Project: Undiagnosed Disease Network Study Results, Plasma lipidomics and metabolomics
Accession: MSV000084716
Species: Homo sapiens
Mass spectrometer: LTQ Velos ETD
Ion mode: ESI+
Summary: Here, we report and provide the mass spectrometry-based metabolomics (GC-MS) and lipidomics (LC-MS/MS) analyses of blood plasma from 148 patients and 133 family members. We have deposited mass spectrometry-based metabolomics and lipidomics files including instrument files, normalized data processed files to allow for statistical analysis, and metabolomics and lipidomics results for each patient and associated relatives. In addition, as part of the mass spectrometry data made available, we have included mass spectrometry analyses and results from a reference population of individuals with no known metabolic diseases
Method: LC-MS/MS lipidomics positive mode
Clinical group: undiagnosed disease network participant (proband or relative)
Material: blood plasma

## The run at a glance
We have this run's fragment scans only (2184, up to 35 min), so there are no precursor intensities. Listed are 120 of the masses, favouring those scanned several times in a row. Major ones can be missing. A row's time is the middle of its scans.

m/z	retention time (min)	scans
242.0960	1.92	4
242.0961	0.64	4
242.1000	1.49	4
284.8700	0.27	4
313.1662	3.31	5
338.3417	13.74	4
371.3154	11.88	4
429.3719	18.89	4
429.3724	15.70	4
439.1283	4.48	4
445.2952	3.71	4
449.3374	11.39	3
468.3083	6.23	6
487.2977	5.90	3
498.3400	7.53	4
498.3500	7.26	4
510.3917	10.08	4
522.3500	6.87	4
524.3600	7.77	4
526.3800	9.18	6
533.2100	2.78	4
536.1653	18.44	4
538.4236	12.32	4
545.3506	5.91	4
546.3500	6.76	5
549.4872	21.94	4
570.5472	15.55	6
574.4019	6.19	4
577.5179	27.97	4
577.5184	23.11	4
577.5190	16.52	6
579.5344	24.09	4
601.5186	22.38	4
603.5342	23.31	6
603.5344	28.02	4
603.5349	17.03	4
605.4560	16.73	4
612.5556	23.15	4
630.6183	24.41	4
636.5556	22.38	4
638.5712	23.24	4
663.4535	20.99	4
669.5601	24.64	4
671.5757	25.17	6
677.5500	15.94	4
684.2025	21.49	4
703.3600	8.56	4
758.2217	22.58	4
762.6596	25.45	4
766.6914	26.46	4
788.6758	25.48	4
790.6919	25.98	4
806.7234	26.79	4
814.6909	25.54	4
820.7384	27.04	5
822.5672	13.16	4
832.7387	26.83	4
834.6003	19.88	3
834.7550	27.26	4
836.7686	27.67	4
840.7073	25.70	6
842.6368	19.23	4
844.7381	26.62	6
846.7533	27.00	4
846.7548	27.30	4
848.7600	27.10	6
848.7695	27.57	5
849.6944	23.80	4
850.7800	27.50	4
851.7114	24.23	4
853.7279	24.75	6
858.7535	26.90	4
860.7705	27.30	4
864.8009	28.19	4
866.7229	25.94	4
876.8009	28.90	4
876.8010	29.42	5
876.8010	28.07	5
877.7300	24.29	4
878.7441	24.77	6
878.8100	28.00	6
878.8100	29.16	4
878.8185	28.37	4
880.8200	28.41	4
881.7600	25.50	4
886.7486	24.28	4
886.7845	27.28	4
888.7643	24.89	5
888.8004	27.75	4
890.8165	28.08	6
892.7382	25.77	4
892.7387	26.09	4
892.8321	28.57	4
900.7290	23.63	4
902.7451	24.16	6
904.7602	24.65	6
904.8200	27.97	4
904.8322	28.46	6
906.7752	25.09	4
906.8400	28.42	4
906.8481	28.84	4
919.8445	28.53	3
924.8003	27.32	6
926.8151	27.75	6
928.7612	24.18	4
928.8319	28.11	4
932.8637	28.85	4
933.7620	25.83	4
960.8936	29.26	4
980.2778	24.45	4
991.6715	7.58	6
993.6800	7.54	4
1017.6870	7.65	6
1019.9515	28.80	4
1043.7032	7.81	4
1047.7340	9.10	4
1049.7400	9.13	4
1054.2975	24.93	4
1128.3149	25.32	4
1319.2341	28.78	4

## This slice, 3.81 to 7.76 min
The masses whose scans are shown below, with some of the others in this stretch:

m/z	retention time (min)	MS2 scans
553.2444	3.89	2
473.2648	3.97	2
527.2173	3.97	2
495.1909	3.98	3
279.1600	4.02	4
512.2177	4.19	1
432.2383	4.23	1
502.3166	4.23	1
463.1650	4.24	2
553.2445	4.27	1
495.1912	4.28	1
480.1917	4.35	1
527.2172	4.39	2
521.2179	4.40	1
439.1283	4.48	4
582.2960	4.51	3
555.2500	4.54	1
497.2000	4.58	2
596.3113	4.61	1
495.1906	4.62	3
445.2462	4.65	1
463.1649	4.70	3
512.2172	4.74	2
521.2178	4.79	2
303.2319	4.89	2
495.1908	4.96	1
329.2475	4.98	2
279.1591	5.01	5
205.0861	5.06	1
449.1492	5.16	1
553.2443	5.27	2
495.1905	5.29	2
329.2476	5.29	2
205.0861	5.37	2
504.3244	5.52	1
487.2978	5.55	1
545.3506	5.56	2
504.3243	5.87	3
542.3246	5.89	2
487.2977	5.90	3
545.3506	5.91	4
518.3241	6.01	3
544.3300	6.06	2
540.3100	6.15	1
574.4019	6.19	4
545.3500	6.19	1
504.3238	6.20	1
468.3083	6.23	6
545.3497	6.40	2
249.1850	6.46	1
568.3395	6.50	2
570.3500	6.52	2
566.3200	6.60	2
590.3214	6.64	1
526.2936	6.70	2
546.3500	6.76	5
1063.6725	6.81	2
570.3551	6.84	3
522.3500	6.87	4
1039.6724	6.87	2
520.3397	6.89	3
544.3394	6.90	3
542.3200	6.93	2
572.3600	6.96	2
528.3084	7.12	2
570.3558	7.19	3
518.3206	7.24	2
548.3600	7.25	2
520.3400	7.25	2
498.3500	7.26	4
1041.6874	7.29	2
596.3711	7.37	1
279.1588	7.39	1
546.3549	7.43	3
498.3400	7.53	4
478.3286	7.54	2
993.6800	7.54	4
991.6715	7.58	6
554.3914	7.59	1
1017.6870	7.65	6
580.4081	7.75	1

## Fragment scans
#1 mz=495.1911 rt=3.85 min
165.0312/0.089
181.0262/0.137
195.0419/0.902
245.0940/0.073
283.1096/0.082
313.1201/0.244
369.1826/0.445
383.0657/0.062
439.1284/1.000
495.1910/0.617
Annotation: Losses from the precursor: C4H8 to 439.1284. Candidate ion formulas, none certain: C21H37O9P2+ 0.77. Top candidate: [M+H]+ of C21H36O9P2. Assuming C21H37O9P2+: assigned product ions: 439.1284 C17H29O9P2+, 383.0657 C13H21O9P2+, 369.1826 C19H30O5P+, 313.1201 C15H22O5P+, 283.1096 C14H20O4P+, 245.0940 C11H18O4P+, 195.0419 C6H12O5P+, 181.0262 C5H10O5P+, 165.0312 C5H10O4P+. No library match.

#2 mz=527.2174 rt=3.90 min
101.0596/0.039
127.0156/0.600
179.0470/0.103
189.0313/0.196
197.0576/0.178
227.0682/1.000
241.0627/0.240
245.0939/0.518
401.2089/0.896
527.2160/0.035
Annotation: Likely formula C22H40O10P2 ([M+H]+, ion C22H41O10P2+).
Chance of each structure for C22H40O10P2 [M+H]+:
- 0.14 COP(=O)(OC)OCC(CO)(CO)COP(=O)(OC)Oc1ccc(C(C)(C)C)cc1C(C)(C)C (in silico)
- 0.86 not listed
Peak formulas, by exact mass:
- m/z 527.2160 C22H41O10P2+ (precursor)
- m/z 401.2089 C20H34O6P+
- m/z 245.0939 C11H18O4P+
- m/z 241.0627 C11H14O4P+
- m/z 227.0682 C7H16O6P+
- m/z 197.0576 C6H14O5P+
- m/z 189.0313 C7H10O4P+
- m/z 179.0470 C6H12O4P+
- m/z 127.0156 C2H8O4P+

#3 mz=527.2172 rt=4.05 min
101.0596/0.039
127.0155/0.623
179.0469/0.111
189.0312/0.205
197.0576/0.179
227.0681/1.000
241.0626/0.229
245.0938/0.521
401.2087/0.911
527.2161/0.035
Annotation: Likely formula C22H40O10P2 ([M+H]+, ion C22H41O10P2+).
Chance of each structure for C22H40O10P2 [M+H]+:
- 0.14 COP(=O)(OC)OCC(CO)(CO)COP(=O)(OC)Oc1ccc(C(C)(C)C)cc1C(C)(C)C (in silico)
- 0.86 not listed
Peak formulas, by exact mass:
- m/z 527.2161 C22H41O10P2+ (precursor)
- m/z 401.2087 C20H34O6P+
- m/z 245.0938 C11H18O4P+
- m/z 241.0626 C11H14O4P+
- m/z 227.0681 C7H16O6P+
- m/z 197.0576 C6H14O5P+
- m/z 189.0312 C7H10O4P+
- m/z 179.0469 C6H12O4P+
- m/z 127.0155 C2H8O4P+

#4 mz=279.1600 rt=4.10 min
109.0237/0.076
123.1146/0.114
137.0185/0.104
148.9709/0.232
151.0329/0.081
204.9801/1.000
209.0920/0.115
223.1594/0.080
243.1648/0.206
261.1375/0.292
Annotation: Ion formula C16H23O4+; adduct and structure open. A better scan would help confirm this. Some main peaks are unassigned, so the spectrum may be mixed.

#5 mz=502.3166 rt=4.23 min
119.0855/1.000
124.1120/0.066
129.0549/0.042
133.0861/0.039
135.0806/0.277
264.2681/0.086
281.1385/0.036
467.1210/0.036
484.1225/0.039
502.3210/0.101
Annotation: Candidate ion formulas, none certain: C29H44NO6+ 0.72. Assuming C29H44NO6+: fragment formulas: 264.2681 C18H34N+, 135.0806 C9H11O+, 129.0549 C6H9O3+, 119.0855 C9H11+. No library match.

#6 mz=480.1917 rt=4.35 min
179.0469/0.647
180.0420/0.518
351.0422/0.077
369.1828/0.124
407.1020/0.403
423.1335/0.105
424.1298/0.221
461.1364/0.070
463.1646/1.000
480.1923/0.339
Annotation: Losses from the precursor: NH3 to 463.1646, C4H8 to 424.1298. Candidate ion formulas, none certain: C24H31N3NaO4S+ 0.27. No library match.

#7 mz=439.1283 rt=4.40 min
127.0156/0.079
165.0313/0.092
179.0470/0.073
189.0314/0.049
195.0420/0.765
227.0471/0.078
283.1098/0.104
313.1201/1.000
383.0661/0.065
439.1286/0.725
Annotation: Candidate ion formulas, none certain: C17H29O9P2+ 0.45; C22H25NaO6P+ 0.23. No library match.

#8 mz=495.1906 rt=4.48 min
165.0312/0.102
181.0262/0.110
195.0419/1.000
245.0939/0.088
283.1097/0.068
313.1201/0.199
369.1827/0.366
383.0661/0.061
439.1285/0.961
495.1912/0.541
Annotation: Losses from the precursor: C4H8 to 439.1285. Candidate ion formulas, none certain: C21H37O9P2+ 0.82. Top candidate: [M+H]+ of C21H36O9P2. Assuming C21H37O9P2+: assigned product ions: 439.1285 C17H29O9P2+, 383.0661 C13H21O9P2+, 369.1827 C19H30O5P+, 313.1201 C15H22O5P+, 283.1097 C14H20O4P+, 245.0939 C11H18O4P+, 195.0419 C6H12O5P+, 181.0262 C5H10O5P+, 165.0312 C5H10O4P+. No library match.

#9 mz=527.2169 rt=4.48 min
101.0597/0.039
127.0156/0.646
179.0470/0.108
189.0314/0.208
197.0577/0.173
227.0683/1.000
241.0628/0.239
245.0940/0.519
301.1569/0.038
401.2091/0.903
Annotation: Likely formula C22H40O10P2 ([M+H]+, ion C22H41O10P2+).
Chance of each structure for C22H40O10P2 [M+H]+:
- 0.14 COP(=O)(OC)OCC(CO)(CO)COP(=O)(OC)Oc1ccc(C(C)(C)C)cc1C(C)(C)C (in silico)
- 0.86 not listed
Peak formulas, by exact mass:
- m/z 401.2091 C20H34O6P+
- m/z 245.0940 C11H18O4P+
- m/z 241.0628 C11H14O4P+
- m/z 227.0683 C7H16O6P+
- m/z 197.0577 C6H14O5P+
- m/z 189.0314 C7H10O4P+
- m/z 179.0470 C6H12O4P+
- m/z 127.0156 C2H8O4P+

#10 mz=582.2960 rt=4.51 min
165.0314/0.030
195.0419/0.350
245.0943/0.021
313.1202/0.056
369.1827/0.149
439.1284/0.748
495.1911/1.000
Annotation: Candidate ion formulas, none certain: C26H50NO9P2+ 0.16. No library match.

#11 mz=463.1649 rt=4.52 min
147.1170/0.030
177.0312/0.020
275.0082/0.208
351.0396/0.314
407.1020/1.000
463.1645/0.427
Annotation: Losses from the precursor: C4H8 to 407.1020. Candidate ion formulas, none certain: C20H33O8P2+ 0.18. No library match.

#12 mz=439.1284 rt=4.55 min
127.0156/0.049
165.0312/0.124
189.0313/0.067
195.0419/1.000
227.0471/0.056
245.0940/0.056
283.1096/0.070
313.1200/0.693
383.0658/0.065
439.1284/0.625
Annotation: Candidate ion formulas, none certain: C17H29O9P2+ 0.39; C22H25NaO6P+ 0.22. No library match.

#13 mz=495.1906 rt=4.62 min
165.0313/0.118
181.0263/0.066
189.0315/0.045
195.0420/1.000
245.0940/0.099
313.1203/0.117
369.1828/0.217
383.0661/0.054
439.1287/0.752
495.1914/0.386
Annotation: Losses from the precursor: C4H8 to 439.1287. Candidate ion formulas, none certain: C21H37O9P2+ 0.86. Top candidate: [M+H]+ of C21H36O9P2. Assuming C21H37O9P2+: fragments: 439.1287 C17H29O9P2+, 383.0661 C13H21O9P2+, 369.1828 C19H30O5P+, 313.1203 C15H22O5P+, 245.0940 C11H18O4P+, 195.0420 C6H12O5P+, 189.0315 C7H10O4P+, 181.0263 C5H10O5P+, 165.0313 C5H10O4P+. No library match.

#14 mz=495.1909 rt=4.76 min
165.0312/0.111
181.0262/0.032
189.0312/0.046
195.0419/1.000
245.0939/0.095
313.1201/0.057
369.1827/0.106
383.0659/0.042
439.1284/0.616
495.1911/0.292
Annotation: Losses from the precursor: C4H8 to 439.1284. Candidate ion formulas, none certain: C21H37O9P2+ 0.85. Top candidate: [M+H]+ of C21H36O9P2. Assuming C21H37O9P2+: fragment formulas: 439.1284 C17H29O9P2+, 383.0659 C13H21O9P2+, 369.1827 C19H30O5P+, 313.1201 C15H22O5P+, 245.0939 C11H18O4P+, 195.0419 C6H12O5P+, 189.0312 C7H10O4P+, 165.0312 C5H10O4P+. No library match.

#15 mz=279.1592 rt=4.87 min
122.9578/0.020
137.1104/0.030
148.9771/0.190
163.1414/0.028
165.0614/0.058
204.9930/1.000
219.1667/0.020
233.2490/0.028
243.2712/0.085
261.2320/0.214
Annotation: Ion formula C16H23O4+; adduct and structure open. A better scan would help confirm this. Some main peaks are unassigned, so the spectrum may be mixed.

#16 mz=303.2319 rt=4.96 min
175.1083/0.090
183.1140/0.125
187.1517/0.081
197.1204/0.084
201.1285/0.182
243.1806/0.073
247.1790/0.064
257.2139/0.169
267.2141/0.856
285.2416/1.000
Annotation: Best ion formula, uncertain: C20H31O2+. Some main peaks are unassigned, so the spectrum may be mixed.

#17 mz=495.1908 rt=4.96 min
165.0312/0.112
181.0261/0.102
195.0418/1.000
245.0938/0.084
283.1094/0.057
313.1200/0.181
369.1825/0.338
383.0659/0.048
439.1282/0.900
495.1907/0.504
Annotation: Losses from the precursor: C4H8 to 439.1282. Candidate ion formulas, none certain: C21H37O9P2+ 0.82. Top candidate: [M+H]+ of C21H36O9P2. Assuming C21H37O9P2+: assigned product ions: 439.1282 C17H29O9P2+, 383.0659 C13H21O9P2+, 369.1825 C19H30O5P+, 313.1200 C15H22O5P+, 283.1094 C14H20O4P+, 245.0938 C11H18O4P+, 195.0418 C6H12O5P+, 181.0261 C5H10O5P+, 165.0312 C5H10O4P+. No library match.

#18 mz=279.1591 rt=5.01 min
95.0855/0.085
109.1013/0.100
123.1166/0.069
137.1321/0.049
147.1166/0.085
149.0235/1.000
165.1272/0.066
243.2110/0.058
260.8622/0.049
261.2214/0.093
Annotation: Likely formula C16H22O4 ([M+H]+, ion C16H23O4+).
Peak formulas, by exact mass:
- m/z 165.1272 C11H17O+
- m/z 149.0235 C8H5O3+
- m/z 147.1166 C11H15+
- m/z 137.1321 C10H17+
- m/z 123.1166 C9H15+
- m/z 109.1013 C8H13+
- m/z 95.0855 C7H11+

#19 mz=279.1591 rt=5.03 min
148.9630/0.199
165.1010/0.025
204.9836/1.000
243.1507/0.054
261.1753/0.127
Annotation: Ion formula C16H23O4+; adduct and structure open. A better scan would help confirm this. Some main peaks are unassigned, so the spectrum may be mixed.

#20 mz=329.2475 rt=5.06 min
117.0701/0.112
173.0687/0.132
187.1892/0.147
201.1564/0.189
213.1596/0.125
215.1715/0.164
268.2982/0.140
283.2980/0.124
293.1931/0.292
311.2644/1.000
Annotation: Best ion formula, uncertain: C22H33O2+. Some main peaks are unassigned, so the spectrum may be mixed.

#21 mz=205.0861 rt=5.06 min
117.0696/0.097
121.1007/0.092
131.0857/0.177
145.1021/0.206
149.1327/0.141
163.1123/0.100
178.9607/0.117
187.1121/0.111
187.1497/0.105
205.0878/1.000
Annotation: Best ion formula, uncertain: C12H13O3+. A better scan would help confirm this.

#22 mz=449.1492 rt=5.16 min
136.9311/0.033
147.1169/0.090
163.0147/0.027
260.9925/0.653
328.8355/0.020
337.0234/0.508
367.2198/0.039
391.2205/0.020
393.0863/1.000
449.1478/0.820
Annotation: Losses from the precursor: C4H8 to 393.0863. By mass alone: 147.1169 C11H15+. Candidate ion formulas, none certain: C20H25N4O6S+ 0.18. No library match.

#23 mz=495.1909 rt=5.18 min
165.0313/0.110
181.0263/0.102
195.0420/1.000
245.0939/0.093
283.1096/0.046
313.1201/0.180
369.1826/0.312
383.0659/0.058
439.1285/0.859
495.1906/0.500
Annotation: Losses from the precursor: C4H8 to 439.1285. Candidate ion formulas, none certain: C21H37O9P2+ 0.84. Top candidate: [M+H]+ of C21H36O9P2. Assuming C21H37O9P2+: peaks explained: 439.1285 C17H29O9P2+, 383.0659 C13H21O9P2+, 369.1826 C19H30O5P+, 313.1201 C15H22O5P+, 283.1096 C14H20O4P+, 245.0939 C11H18O4P+, 195.0420 C6H12O5P+, 181.0263 C5H10O5P+, 165.0313 C5H10O4P+. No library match.

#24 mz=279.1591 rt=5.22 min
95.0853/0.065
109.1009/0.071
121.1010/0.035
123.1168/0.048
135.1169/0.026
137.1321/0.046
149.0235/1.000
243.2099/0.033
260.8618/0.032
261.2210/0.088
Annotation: Likely formula C16H22O4 ([M+H]+, ion C16H23O4+). Likely class: Benzene and substituted derivatives.
Peak formulas, by exact mass:
- m/z 149.0235 C8H5O3+
- m/z 137.1321 C10H17+
- m/z 123.1168 C9H15+
- m/z 109.1009 C8H13+
- m/z 95.0853 C7H11+

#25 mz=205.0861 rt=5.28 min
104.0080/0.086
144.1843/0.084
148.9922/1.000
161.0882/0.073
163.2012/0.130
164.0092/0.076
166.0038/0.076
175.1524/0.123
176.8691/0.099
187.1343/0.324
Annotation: Best ion formula, uncertain: C12H13O3+. A better scan would help confirm this. Some main peaks are unassigned, so the spectrum may be mixed.

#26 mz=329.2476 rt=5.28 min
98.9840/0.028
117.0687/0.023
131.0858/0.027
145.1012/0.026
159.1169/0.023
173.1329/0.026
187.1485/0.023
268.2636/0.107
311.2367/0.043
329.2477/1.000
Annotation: Ion formula C22H33O2+; adduct and structure open.
Peak formulas, by exact mass:
- m/z 329.2477 C22H33O2+ (precursor)
- m/z 311.2367 C22H31O+ (loss of H2O)
- m/z 187.1485 C14H19+
- m/z 173.1329 C13H17+
- m/z 159.1169 C12H15+
- m/z 145.1012 C11H13+
- m/z 131.0858 C10H11+

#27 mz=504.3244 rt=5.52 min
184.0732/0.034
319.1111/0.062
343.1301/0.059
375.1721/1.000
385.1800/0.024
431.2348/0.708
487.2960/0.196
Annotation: Best ion formula, uncertain: C29H47NO4P+.
Chance of each structure for C29H43O4P [M+NH4]+:
- 0.47 CC(C)(C)c1cc2c(c(C(C)(C)C)c1)OP(=O)(O)Oc1c(cc(C(C)(C)C)cc1C(C)(C)C)C2
- 0.53 not listed
Peak formulas, by exact mass:
- m/z 487.2960 C29H44O4P+ (loss of NH3)
- m/z 431.2348 C25H36O4P+ (loss of C4H11N)
- m/z 375.1721 C21H28O4P+

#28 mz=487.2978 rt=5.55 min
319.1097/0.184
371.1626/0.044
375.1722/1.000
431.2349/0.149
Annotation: Tentatively CC(C)(C)c1cc2c(c(C(C)(C)C)c1)OP(=O)(O)Oc1c(cc(C(C)(C)C)cc1C(C)(C)C)C2 (C29H43O4P, [M+H]+).
Chance of each structure for C29H43O4P [M+H]+:
- 0.52 CC(C)(C)c1cc2c(c(C(C)(C)C)c1)OP(=O)(O)Oc1c(cc(C(C)(C)C)cc1C(C)(C)C)C2
- 0.48 not listed
Peak formulas, by exact mass:
- m/z 431.2349 C25H36O4P+ (loss of C4H8)
- m/z 375.1722 C21H28O4P+
- m/z 319.1097 C17H20O4P+

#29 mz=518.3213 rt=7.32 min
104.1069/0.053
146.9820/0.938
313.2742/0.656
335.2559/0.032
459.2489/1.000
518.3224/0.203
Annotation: A weak lead: LPC 16:0, C24H50NO7P, [M+Na]+.
Peak formulas, by exact mass:
- m/z 518.3224 C24H50NNaO7P+ (precursor)
- m/z 459.2489 C21H41NaO7P+ (loss of C3H9N)
- m/z 313.2742 C19H37O3+
- m/z 146.9820 C2H5NaO4P+
- m/z 104.1069 C5H14NO+

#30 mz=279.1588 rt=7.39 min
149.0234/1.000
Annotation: [M+H]+ of C16H22O4; a weak lead is Dibutyl phthalate, CCCCOC(=O)c1ccccc1C(=O)OCCCC or something close to it.
Peak formulas, by exact mass:
- m/z 149.0234 C8H5O3+

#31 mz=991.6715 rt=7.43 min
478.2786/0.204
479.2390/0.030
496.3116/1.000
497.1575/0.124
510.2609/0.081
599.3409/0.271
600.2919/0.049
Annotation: Ion formula C48H101N2O14P2+; adduct and structure open. A better scan would help confirm this.
Peak formulas, by exact mass:
- m/z 600.2919 C22H52NO13P2+

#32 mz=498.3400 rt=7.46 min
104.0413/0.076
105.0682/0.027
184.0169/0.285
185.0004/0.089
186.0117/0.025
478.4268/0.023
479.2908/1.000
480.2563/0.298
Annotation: Best ion formula, uncertain: C27H48NO7+. A better scan would help confirm this. Some main peaks are unassigned, so the spectrum may be mixed.

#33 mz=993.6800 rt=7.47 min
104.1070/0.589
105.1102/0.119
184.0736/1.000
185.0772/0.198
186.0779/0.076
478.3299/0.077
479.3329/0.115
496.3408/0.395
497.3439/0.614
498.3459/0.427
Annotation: Best ion formula, uncertain: C48H101N2O14P2+. The selected precursor is its M+2 isotope peak.

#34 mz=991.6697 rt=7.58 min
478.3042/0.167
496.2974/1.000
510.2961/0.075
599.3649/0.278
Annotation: Ion formula C48H101N2O14P2+; adduct and structure open. A better scan would help confirm this.
Peak formulas, by exact mass:
- m/z 496.2974 C30H43NO3P+

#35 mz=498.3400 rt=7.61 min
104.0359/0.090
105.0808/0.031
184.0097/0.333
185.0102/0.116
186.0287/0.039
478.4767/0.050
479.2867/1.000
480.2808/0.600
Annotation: Best ion formula, uncertain: C27H48NO7+. A better scan would help confirm this. Some main peaks are unassigned, so the spectrum may be mixed.

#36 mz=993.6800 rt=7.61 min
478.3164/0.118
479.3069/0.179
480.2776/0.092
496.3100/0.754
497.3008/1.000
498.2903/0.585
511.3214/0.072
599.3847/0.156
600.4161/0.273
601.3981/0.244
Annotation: Best ion formula, uncertain: C48H101N2O14P2+. The selected precursor is its M+2 isotope peak.

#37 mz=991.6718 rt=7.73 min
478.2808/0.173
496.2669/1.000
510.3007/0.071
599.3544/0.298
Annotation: Ion formula C48H101N2O14P2+; adduct and structure open. A better scan would help confirm this.
Peak formulas, by exact mass:
- m/z 599.3544 C28H56O11P+
- m/z 510.3007 C34H40NO3+
- m/z 496.2669 C22H43NO9P+

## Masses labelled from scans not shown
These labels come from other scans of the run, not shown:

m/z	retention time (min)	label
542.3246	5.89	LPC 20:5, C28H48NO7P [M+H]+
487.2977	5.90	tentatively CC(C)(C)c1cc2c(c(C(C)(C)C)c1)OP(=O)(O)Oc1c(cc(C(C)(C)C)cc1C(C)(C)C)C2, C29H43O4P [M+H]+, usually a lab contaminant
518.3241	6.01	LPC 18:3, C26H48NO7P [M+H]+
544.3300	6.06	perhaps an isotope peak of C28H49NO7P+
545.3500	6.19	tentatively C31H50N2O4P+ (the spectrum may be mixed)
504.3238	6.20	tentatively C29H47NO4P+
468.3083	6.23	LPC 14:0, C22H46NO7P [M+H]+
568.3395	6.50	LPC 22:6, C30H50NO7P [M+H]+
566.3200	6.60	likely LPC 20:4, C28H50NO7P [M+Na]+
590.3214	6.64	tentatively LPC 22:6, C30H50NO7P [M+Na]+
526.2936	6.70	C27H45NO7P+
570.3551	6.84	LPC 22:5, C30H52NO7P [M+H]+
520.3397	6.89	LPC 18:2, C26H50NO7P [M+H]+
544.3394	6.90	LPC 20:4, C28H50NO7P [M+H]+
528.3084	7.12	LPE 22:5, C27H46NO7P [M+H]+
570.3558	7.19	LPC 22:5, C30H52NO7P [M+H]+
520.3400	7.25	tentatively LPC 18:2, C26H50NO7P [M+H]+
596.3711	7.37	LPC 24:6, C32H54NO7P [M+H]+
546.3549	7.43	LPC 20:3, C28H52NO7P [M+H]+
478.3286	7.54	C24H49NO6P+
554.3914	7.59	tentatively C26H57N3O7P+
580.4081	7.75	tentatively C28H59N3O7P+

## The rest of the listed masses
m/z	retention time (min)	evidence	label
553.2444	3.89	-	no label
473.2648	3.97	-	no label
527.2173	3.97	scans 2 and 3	probably C22H40O10P2 [M+H]+
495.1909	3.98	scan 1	no label
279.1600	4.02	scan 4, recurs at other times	probably C16H23O4+ (the spectrum may be mixed) (perhaps background, or a peak's tail)
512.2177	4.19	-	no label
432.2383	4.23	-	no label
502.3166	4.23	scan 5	no label
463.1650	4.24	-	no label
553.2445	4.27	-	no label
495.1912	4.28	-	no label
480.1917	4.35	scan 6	no label
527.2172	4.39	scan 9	probably C22H40O10P2 [M+H]+
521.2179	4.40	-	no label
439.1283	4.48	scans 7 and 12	no label
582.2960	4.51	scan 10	no label
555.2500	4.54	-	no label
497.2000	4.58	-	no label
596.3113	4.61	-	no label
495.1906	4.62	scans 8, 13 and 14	no label
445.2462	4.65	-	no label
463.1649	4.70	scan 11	no label
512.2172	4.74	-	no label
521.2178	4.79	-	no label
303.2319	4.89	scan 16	tentatively C20H31O2+ (the spectrum may be mixed)
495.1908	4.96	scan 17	no label
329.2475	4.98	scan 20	tentatively C22H33O2+ (the spectrum may be mixed)
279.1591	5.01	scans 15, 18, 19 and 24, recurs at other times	probably C16H22O4 [M+H]+ (perhaps background, or a peak's tail)
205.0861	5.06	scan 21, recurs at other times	tentatively C12H13O3+ (perhaps background, or a peak's tail)
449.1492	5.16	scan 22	no label
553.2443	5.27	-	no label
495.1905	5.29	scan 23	no label
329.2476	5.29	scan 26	C22H33O2+
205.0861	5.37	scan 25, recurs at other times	tentatively C12H13O3+ (the spectrum may be mixed) (perhaps background, or a peak's tail)
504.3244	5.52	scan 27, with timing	probably [M+NH4]+ of the molecule that gives 487.2978 (C29H43O4P), usually a lab contaminant
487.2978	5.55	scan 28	tentatively CC(C)(C)c1cc2c(c(C(C)(C)C)c1)OP(=O)(O)Oc1c(cc(C(C)(C)C)cc1C(C)(C)C)C2, C29H43O4P [M+H]+, usually a lab contaminant
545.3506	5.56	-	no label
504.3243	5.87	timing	probably [M+NH4]+ of the molecule that gives 487.2977 (C29H43O4P), usually a lab contaminant
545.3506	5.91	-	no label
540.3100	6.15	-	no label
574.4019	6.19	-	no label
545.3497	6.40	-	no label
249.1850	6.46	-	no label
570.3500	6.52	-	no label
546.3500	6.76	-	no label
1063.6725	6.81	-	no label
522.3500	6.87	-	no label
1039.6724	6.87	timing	probably [2M+H]+ of the molecule that gives 520.3397 (LPC 18:2)
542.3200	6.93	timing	probably [M+Na]+ of the molecule that gives 520.3397 (LPC 18:2)
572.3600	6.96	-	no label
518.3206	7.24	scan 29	tentatively LPC 16:0, C24H50NO7P [M+Na]+
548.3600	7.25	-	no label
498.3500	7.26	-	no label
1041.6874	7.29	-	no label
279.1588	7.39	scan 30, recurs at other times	tentatively Dibutyl phthalate or an isomer, C16H22O4 [M+H]+, usually a lab contaminant (perhaps background, or a peak's tail)
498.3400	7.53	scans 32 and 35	tentatively C27H48NO7+ (the spectrum may be mixed)
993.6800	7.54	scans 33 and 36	perhaps an isotope peak of C48H101N2O14P2+
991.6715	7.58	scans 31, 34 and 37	probably C48H101N2O14P2+
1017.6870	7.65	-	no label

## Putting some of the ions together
- At 5.55 min, 2 masses probably come from one molecule, tentatively CC(C)(C)c1cc2c(c(C(C)(C)C)c1)OP(=O)(O)Oc1c(cc(C(C)(C)C)cc1C(C)(C)C)C2 (C29H43O4P), usually a lab contaminant: 487.2978 [M+H]+ and 504.3244 [M+NH4]+.
- At 5.90 min, 2 masses probably come from one molecule, tentatively CC(C)(C)c1cc2c(c(C(C)(C)C)c1)OP(=O)(O)Oc1c(cc(C(C)(C)C)cc1C(C)(C)C)C2 (C29H43O4P), usually a lab contaminant: 487.2977 [M+H]+ and 504.3243 [M+NH4]+.
- At 6.89 min, 3 masses probably come from one molecule, LPC 18:2 (C26H50NO7P): 520.3397 [M+H]+, 542.3200 [M+Na]+ and 1039.6724 [2M+H]+.